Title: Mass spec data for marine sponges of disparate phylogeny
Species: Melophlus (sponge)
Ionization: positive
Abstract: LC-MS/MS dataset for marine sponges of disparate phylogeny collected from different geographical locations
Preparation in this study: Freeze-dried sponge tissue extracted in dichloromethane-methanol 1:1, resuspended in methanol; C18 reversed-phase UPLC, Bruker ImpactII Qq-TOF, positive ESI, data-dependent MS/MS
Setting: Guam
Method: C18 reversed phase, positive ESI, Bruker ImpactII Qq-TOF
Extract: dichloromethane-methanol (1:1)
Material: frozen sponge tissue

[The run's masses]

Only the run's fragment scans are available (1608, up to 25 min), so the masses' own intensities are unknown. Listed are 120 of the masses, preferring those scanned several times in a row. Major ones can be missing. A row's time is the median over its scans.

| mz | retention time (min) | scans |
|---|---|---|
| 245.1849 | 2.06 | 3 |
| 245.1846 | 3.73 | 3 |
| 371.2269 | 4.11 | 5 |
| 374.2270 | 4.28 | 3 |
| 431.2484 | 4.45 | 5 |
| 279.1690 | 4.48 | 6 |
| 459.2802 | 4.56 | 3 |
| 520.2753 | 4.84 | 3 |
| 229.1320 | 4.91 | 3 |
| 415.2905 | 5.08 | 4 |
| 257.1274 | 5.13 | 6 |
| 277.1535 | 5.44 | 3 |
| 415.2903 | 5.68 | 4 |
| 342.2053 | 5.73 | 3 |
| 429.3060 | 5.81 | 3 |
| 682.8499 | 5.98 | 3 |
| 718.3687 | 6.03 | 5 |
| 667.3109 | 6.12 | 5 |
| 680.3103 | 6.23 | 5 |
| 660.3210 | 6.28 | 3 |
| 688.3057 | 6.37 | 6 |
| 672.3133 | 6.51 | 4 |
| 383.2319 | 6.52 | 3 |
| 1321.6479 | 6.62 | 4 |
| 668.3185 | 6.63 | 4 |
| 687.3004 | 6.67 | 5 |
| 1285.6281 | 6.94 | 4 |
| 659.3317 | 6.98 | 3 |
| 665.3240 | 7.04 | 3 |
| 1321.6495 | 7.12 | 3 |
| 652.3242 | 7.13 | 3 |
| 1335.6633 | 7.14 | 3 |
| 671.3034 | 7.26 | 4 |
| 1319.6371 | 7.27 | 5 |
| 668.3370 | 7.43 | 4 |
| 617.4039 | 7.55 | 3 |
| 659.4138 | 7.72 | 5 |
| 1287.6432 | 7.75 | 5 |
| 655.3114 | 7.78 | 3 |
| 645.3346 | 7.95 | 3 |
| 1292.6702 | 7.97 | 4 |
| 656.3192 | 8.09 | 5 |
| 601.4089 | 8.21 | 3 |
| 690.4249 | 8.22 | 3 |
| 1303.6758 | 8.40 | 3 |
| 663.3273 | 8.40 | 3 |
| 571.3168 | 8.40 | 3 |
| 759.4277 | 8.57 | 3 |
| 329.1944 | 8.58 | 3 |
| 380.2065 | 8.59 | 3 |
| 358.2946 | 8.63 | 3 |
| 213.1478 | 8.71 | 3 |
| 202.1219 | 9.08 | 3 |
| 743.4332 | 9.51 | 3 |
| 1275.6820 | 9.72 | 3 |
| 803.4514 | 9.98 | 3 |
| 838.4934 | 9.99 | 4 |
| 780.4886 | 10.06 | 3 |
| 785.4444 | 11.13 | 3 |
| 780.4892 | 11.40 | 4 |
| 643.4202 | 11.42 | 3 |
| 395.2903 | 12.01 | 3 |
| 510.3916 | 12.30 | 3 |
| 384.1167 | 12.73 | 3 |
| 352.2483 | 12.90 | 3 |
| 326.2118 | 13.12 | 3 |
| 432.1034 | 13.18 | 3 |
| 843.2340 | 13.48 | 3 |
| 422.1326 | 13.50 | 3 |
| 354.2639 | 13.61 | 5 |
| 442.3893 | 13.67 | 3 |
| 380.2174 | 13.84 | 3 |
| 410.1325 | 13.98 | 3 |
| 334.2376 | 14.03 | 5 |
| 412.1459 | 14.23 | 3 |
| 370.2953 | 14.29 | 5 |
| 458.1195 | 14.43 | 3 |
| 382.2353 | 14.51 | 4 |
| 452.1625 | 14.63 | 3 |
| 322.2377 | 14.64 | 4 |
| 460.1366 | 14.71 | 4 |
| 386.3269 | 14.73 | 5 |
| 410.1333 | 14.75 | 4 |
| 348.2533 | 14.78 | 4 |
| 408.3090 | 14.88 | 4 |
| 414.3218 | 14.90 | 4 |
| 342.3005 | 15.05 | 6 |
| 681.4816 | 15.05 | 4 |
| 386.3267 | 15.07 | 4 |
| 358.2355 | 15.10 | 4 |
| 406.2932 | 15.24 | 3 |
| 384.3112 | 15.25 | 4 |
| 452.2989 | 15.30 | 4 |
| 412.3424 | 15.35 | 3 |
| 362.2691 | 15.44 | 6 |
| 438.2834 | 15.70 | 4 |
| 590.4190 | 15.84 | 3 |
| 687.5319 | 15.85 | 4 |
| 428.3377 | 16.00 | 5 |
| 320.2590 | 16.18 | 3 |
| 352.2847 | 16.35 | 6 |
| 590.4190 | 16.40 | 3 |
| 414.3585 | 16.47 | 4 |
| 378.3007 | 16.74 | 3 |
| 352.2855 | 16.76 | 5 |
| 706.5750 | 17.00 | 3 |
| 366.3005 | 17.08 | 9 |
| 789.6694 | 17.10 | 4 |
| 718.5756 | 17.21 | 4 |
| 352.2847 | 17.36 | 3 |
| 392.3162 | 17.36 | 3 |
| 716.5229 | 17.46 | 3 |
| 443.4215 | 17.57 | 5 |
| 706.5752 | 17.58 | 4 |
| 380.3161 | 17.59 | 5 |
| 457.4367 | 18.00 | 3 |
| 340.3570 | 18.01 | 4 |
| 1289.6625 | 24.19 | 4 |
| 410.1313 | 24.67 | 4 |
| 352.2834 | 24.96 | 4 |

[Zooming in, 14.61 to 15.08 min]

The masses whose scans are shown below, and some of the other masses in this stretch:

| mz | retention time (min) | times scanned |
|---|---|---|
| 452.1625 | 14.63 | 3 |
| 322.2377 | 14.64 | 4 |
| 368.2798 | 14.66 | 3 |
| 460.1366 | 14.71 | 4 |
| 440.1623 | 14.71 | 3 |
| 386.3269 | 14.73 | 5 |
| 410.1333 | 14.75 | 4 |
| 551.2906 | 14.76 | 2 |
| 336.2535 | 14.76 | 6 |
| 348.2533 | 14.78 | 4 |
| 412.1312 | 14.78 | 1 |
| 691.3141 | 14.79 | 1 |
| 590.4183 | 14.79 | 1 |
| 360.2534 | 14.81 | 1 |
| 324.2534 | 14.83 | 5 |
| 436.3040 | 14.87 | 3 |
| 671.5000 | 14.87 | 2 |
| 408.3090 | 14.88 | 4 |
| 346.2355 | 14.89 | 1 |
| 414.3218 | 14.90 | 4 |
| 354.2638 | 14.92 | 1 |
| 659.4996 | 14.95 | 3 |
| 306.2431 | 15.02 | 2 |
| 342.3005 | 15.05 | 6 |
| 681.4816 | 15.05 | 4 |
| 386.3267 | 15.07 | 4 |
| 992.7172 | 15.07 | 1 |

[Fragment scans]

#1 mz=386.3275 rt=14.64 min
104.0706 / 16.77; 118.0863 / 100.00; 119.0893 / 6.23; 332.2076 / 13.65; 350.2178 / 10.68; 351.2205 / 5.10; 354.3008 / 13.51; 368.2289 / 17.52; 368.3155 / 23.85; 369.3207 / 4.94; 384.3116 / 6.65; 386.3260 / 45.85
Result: Composition C22H44NO4+; not identified further. Likely class: Carboxylic acids and derivatives.
Annotated peaks: 386.3260 precursor; 368.3155 C22H42NO3+ (H2O lost); 354.3008 C21H40NO3+ (CH4O lost); 118.0863 C5H12NO2+; 104.0706 C4H10NO2+

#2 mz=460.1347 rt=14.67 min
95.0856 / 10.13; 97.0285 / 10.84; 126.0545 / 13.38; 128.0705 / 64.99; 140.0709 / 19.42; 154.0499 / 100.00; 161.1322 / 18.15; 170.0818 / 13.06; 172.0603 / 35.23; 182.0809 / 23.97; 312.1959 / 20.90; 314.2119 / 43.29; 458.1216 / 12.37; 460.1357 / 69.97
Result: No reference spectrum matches. Formula: undetermined. Small ions: 161.1322 C12H17+, 140.0709 C7H10NO2+, 95.0856 C7H11+.

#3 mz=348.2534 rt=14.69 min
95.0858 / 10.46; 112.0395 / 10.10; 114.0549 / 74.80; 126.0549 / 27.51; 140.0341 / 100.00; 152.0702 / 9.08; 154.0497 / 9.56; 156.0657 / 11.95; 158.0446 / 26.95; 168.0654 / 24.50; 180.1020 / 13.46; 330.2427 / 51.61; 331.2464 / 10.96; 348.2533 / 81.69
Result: Composition C21H34NO3+; not identified further.
Annotated peaks: 348.2533 precursor; 330.2427 C21H32NO2+ (H2O lost); 180.1020 C10H14NO2+; 168.0654 C8H10NO3+; 156.0657 C7H10NO3+; 154.0497 C7H8NO3+; 152.0702 C8H10NO2+; 140.0341 C6H6NO3+; 126.0549 C6H8NO2+; 114.0549 C5H8NO2+; 112.0395 C5H6NO2+; 95.0858 C7H11+

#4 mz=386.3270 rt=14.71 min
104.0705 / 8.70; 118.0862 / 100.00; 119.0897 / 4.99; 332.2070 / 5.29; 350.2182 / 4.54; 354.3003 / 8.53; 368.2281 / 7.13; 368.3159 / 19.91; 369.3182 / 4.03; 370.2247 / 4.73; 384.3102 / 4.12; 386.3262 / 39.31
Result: Composition C22H44NO4+; not identified further.
Annotated peaks: 386.3262 precursor; 368.3159 C22H42NO3+ (H2O lost); 354.3003 C21H40NO3+ (CH4O lost); 118.0862 C5H12NO2+; 104.0705 C4H10NO2+

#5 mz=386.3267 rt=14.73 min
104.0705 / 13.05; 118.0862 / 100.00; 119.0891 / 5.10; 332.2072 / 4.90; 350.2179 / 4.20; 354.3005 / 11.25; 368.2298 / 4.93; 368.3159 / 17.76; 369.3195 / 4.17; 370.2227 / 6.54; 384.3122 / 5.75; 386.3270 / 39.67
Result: Composition C22H44NO4+; not identified further. Likely class: Carboxylic acids and derivatives.
Annotated peaks: 386.3270 precursor; 368.3159 C22H42NO3+ (H2O lost); 354.3005 C21H40NO3+ (CH4O lost); 118.0862 C5H12NO2+; 104.0705 C4H10NO2+

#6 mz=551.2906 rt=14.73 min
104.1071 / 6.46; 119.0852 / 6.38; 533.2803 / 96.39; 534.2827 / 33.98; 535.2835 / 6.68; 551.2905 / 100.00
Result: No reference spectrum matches. Candidate ion formulas, none certain: C35H39N2O4+, score 0.16. Neutral losses: H2O to 533.2803. Small ions: 119.0852 C9H11+, 104.1071 C5H14NO+.

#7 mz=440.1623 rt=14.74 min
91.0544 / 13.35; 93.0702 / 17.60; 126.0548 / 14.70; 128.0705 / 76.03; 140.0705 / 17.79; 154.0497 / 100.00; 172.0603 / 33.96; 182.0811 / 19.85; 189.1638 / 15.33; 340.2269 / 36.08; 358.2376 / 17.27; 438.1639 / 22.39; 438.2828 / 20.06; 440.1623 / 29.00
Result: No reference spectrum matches. Formula: undetermined. Small ions: 93.0702 C7H9+, 91.0544 C7H7+.

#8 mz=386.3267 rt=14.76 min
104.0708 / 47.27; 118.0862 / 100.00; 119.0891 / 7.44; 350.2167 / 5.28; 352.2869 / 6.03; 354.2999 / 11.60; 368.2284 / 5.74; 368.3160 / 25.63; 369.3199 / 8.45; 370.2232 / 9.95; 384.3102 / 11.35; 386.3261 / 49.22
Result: Composition C22H44NO4+; not identified further. Likely class: Carboxylic acids and derivatives.
Annotated peaks: 386.3261 precursor; 368.3160 C22H42NO3+ (H2O lost); 354.2999 C21H40NO3+ (CH4O lost); 118.0862 C5H12NO2+; 104.0708 C4H10NO2+

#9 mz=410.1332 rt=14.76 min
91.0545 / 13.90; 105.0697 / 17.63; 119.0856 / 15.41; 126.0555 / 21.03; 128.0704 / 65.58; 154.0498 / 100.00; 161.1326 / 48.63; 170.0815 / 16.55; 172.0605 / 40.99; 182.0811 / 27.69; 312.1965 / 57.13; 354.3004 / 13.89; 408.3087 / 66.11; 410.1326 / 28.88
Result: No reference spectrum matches. Formula: undetermined. Small ions: 161.1326 C12H17+, 126.0555 C6H8NO2+, 119.0856 C9H11+, 105.0697 C8H9+, 91.0545 C7H7+.

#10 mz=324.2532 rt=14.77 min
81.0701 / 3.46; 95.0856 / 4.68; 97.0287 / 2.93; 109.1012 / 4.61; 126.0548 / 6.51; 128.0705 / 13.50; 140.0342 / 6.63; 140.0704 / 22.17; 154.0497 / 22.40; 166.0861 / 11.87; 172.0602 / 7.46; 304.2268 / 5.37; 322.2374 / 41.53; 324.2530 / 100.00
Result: C19H34NO3+; most likely C19H33NO3 as [M+H]+. No structure assigned. Likely class: Pyrrolidines.
Annotated peaks: 324.2530 precursor; 166.0861 C9H12NO2+; 154.0497 C7H8NO3+; 140.0704 C7H10NO2+; 140.0342 C6H6NO3+; 128.0705 C6H10NO2+; 126.0548 C6H8NO2+; 109.1012 C8H13+; 97.0287 C5H5O2+; 95.0856 C7H11+; 81.0701 C6H9+
Candidates for C19H33NO3 [M+H]+, with the chance of each: Melophlin O, CCC(C)CCCCCCCCC(O)=C1C(=O)C(C)N(C)C1=O (0.15); Melophlin N, CC(C)CCCCCCCCCC(O)=C1C(=O)C(C)N(C)C1=O (0.12); Melophlin C, CCCCCCCC(C)CCCC(O)=C1C(=O)C(C)N(C)C1=O (0.09); melophlin B, CCCCCCCCC(C)CCC(O)=C1C(=O)C(C)N(C)C1=O (0.06); none of these (0.58)

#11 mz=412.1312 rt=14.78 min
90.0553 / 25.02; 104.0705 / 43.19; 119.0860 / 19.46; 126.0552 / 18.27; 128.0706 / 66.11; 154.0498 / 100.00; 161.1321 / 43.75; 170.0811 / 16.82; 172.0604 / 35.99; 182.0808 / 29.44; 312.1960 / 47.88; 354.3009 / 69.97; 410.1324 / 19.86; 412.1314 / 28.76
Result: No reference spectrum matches. Formula: undetermined. Small ions: 161.1321 C12H17+, 126.0552 C6H8NO2+, 119.0860 C9H11+, 104.0705 C4H10NO2+, 90.0553 C3H8NO2+.

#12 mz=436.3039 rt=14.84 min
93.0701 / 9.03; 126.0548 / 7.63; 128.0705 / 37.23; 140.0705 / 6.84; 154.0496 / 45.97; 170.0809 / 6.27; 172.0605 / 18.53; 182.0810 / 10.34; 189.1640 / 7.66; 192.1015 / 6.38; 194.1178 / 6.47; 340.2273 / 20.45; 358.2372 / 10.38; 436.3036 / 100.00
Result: Ion formula probably C23H43NNaO5+. This ion alone may not settle the call.
Annotated peaks: 436.3036 precursor; 194.1178 C11H16NO2+; 192.1015 C11H14NO2+; 189.1640 C14H21+; 182.0810 C9H12NO3+; 172.0605 C7H10NO4+; 170.0809 C8H12NO3+; 154.0496 C7H8NO3+; 140.0705 C7H10NO2+; 128.0705 C6H10NO2+; 126.0548 C6H8NO2+; 93.0701 C7H9+

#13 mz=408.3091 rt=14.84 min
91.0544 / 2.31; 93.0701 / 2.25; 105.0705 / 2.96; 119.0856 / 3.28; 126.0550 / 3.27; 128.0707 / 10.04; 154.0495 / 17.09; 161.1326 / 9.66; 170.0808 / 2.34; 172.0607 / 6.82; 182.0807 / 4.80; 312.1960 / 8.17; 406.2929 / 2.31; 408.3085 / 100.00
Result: Ion formula probably C24H42NO4+.
Annotated peaks: 408.3085 precursor; 182.0807 C9H12NO3+; 172.0607 C7H10NO4+; 170.0808 C8H12NO3+; 161.1326 C12H17+; 154.0495 C7H8NO3+; 128.0707 C6H10NO2+; 126.0550 C6H8NO2+; 119.0856 C9H11+; 105.0705 C8H9+; 93.0701 C7H9+; 91.0544 C7H7+

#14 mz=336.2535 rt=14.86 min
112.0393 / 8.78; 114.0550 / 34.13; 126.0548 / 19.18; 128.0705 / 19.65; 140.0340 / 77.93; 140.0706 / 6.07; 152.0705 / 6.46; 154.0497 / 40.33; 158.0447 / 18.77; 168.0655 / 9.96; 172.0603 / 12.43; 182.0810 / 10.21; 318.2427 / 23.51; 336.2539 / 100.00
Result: C20H34NO3+; most likely C20H33NO3 as [M+H]+. No structure assigned.
Annotated peaks: 336.2539 precursor; 318.2427 C20H32NO2+ (H2O lost); 182.0810 C9H12NO3+; 168.0655 C8H10NO3+; 154.0497 C7H8NO3+; 152.0705 C8H10NO2+; 140.0706 C7H10NO2+; 140.0340 C6H6NO3+; 128.0705 C6H10NO2+; 126.0548 C6H8NO2+; 114.0550 C5H8NO2+; 112.0393 C5H6NO2+

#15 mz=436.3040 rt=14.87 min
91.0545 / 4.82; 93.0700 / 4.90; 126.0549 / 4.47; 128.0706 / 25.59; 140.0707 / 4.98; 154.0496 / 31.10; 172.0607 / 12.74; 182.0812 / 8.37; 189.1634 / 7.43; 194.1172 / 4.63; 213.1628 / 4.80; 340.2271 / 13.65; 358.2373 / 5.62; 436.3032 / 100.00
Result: Ion formula probably C23H43NNaO5+. This ion alone may not settle the call.
Annotated peaks: 436.3032 precursor; 213.1628 C16H21+; 194.1172 C11H16NO2+; 189.1634 C14H21+; 182.0812 C9H12NO3+; 172.0607 C7H10NO4+; 154.0496 C7H8NO3+; 140.0707 C7H10NO2+; 128.0706 C6H10NO2+; 126.0549 C6H8NO2+; 93.0700 C7H9+; 91.0545 C7H7+

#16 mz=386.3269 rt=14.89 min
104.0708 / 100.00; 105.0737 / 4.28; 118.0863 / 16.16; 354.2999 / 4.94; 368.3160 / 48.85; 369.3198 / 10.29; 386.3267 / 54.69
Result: Ion formula probably C22H44NO4+.
Annotated peaks: 386.3267 precursor; 368.3160 C22H42NO3+ (H2O lost); 354.2999 C21H40NO3+ (CH4O lost); 118.0863 C5H12NO2+; 104.0708 C4H10NO2+

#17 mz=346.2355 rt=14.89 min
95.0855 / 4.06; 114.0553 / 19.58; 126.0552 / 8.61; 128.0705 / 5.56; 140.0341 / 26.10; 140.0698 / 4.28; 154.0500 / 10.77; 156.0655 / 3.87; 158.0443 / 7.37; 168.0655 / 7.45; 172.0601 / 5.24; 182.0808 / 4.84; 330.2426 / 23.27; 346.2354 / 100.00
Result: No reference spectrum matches. Candidate ion formulas, none certain: C21H32NO3+, score 0.65. Top candidate: [M+H]+ of C21H31NO3. Under C21H32NO3+: assigned product ions: 182.0808 C9H12NO3+, 168.0655 C8H10NO3+, 156.0655 C7H10NO3+, 154.0500 C7H8NO3+, 140.0698 C7H10NO2+, 140.0341 C6H6NO3+, 128.0705 C6H10NO2+, 126.0552 C6H8NO2+, 114.0553 C5H8NO2+, 95.0855 C7H11+.

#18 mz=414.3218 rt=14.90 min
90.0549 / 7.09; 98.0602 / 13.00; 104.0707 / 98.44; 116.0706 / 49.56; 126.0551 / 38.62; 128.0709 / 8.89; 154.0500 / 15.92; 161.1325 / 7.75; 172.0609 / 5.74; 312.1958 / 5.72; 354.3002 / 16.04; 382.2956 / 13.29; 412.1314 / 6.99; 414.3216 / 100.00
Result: C23H44NO5+; most likely C23H43NO5 as [M+H]+. No structure assigned.
Annotated peaks: 414.3216 precursor; 382.2956 C22H40NO4+ (CH4O lost); 354.3002 C21H40NO3+ (C2H4O2 lost); 172.0609 C7H10NO4+; 161.1325 C12H17+; 154.0500 C7H8NO3+; 128.0709 C6H10NO2+; 126.0551 C6H8NO2+; 116.0706 C5H10NO2+; 104.0707 C4H10NO2+; 98.0602 C5H8NO+; 90.0549 C3H8NO2+

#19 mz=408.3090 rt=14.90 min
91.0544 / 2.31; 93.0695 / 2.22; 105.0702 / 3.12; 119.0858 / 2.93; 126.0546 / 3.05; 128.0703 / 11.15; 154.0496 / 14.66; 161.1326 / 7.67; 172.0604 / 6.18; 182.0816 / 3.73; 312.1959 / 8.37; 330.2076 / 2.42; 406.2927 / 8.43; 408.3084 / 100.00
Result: Ion formula probably C24H42NO4+.
Annotated peaks: 408.3084 precursor; 182.0816 C9H12NO3+; 172.0604 C7H10NO4+; 161.1326 C12H17+; 154.0496 C7H8NO3+; 128.0703 C6H10NO2+; 126.0546 C6H8NO2+; 119.0858 C9H11+; 105.0702 C8H9+; 93.0695 C7H9+; 91.0544 C7H7+

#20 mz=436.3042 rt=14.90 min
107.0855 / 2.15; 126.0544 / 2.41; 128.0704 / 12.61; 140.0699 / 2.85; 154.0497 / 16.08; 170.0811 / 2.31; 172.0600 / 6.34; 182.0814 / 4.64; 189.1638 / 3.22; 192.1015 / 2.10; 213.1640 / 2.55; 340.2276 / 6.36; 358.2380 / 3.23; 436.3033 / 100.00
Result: Appears at about the same time as scan 18, and together they fit one molecule, C23H43NO5, as [M+H]+ there and [M+Na]+ here. That would make the ion C23H43NNaO5+.
Annotated peaks: 436.3033 precursor; 213.1640 C16H21+; 192.1015 C11H14NO2+; 189.1638 C14H21+; 182.0814 C9H12NO3+; 172.0600 C7H10NO4+; 170.0811 C8H12NO3+; 154.0497 C7H8NO3+; 140.0699 C7H10NO2+; 128.0704 C6H10NO2+; 126.0544 C6H8NO2+; 107.0855 C8H11+

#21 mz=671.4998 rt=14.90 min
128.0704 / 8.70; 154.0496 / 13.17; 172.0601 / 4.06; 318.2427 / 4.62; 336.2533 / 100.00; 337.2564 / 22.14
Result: Ion formula probably C40H67N2O6+.
Annotated peaks: 336.2533 C20H34NO3+; 318.2427 C20H32NO2+; 172.0601 C7H10NO4+; 154.0496 C7H8NO3+; 128.0704 C6H10NO2+

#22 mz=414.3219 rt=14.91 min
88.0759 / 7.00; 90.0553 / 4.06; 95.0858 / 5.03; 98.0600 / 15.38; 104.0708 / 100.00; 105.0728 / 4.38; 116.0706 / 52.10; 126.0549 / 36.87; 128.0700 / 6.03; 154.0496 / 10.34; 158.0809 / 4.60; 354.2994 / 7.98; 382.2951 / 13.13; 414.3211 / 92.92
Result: C23H44NO5+; most likely C23H43NO5 as [M+H]+. No structure assigned.
Annotated peaks: 414.3211 precursor; 382.2951 C22H40NO4+ (CH4O lost); 354.2994 C21H40NO3+ (C2H4O2 lost); 158.0809 C7H12NO3+; 154.0496 C7H8NO3+; 128.0700 C6H10NO2+; 126.0549 C6H8NO2+; 116.0706 C5H10NO2+; 104.0708 C4H10NO2+; 98.0600 C5H8NO+; 95.0858 C7H11+; 90.0553 C3H8NO2+; 88.0759 C4H10NO+

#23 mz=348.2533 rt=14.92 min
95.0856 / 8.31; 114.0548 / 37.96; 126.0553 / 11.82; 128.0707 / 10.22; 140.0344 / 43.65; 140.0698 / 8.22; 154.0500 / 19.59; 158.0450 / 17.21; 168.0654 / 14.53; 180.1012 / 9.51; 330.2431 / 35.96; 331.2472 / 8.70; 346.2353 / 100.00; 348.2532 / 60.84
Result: Composition C21H34NO3+; not identified further.
Annotated peaks: 348.2532 precursor; 330.2431 C21H32NO2+ (H2O lost); 180.1012 C10H14NO2+; 168.0654 C8H10NO3+; 154.0500 C7H8NO3+; 140.0698 C7H10NO2+; 140.0344 C6H6NO3+; 128.0707 C6H10NO2+; 126.0553 C6H8NO2+; 114.0548 C5H8NO2+; 95.0856 C7H11+

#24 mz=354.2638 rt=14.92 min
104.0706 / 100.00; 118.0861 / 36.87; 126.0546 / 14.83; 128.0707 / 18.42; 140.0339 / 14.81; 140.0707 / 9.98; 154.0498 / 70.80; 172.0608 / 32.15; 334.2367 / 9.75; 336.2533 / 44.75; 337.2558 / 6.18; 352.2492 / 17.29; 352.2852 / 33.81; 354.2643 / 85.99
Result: C20H36NO4+; most likely C20H35NO4 as [M+H]+. No structure assigned.
Annotated peaks: 354.2643 precursor; 336.2533 C20H34NO3+ (H2O lost); 172.0608 C7H10NO4+; 154.0498 C7H8NO3+; 140.0707 C7H10NO2+; 140.0339 C6H6NO3+; 128.0707 C6H10NO2+; 126.0546 C6H8NO2+; 118.0861 C5H12NO2+; 104.0706 C4H10NO2+

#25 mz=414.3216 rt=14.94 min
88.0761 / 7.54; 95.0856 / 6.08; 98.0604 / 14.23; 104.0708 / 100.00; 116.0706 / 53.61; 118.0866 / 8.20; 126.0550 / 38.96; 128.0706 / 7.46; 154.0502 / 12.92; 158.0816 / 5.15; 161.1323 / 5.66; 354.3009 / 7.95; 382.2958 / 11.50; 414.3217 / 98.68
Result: C23H44NO5+; most likely C23H43NO5 as [M+H]+. No structure assigned.
Annotated peaks: 414.3217 precursor; 382.2958 C22H40NO4+ (CH4O lost); 354.3009 C21H40NO3+ (C2H4O2 lost); 161.1323 C12H17+; 158.0816 C7H12NO3+; 154.0502 C7H8NO3+; 128.0706 C6H10NO2+; 126.0550 C6H8NO2+; 118.0866 C5H12NO2+; 116.0706 C5H10NO2+; 104.0708 C4H10NO2+; 98.0604 C5H8NO+; 95.0856 C7H11+; 88.0761 C4H10NO+

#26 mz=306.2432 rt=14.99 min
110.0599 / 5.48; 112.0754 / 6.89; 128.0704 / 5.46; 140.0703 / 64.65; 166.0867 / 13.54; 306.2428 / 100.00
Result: Ion formula probably C19H32NO2+.
Annotated peaks: 306.2428 precursor; 166.0867 C9H12NO2+; 140.0703 C7H10NO2+; 128.0704 C6H10NO2+; 112.0754 C6H10NO+; 110.0599 C6H8NO+

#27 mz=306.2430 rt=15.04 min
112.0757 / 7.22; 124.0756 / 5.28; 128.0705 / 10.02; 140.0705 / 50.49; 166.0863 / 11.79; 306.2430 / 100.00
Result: Ion formula probably C19H32NO2+.
Annotated peaks: 306.2430 precursor; 166.0863 C9H12NO2+; 140.0705 C7H10NO2+; 128.0705 C6H10NO2+; 124.0756 C7H10NO+; 112.0757 C6H10NO+

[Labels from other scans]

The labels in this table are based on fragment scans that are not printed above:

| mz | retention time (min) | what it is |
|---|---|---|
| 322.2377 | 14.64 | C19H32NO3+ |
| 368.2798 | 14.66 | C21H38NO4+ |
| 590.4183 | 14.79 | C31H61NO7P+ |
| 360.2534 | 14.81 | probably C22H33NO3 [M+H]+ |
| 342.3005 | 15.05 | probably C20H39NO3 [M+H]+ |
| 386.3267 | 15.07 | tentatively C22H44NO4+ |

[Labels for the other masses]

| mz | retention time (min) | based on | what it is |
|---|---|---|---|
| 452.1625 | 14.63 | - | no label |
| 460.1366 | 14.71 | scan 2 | no label |
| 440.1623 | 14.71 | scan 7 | no label |
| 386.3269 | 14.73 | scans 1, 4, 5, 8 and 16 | C22H44NO4+ |
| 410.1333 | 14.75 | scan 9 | no label |
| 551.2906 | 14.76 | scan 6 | no label |
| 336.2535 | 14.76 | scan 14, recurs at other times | probably C20H33NO3 [M+H]+ (perhaps background, or a peak's tail) |
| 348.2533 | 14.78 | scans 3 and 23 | C21H34NO3+ |
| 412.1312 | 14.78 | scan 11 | no label |
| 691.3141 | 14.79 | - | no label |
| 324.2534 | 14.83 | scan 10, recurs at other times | probably C19H33NO3 [M+H]+ (perhaps background, or a peak's tail) |
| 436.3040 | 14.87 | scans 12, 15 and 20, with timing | probably [M+Na]+ of the molecule that gives 414.3218 (C23H43NO5) |
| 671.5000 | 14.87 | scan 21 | tentatively C40H67N2O6+ |
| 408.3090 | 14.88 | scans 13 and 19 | tentatively C24H42NO4+ |
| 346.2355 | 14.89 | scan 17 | no label |
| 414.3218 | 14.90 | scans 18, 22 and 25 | probably C23H43NO5 [M+H]+ |
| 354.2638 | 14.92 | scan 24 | probably C20H35NO4 [M+H]+ |
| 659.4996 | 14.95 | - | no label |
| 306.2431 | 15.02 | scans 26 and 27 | tentatively C19H32NO2+ |
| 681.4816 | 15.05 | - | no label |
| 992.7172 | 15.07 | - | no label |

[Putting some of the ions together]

- At 14.90 min, 2 masses probably come from one molecule, C23H43NO5: 414.3218 [M+H]+ and 436.3040 [M+Na]+.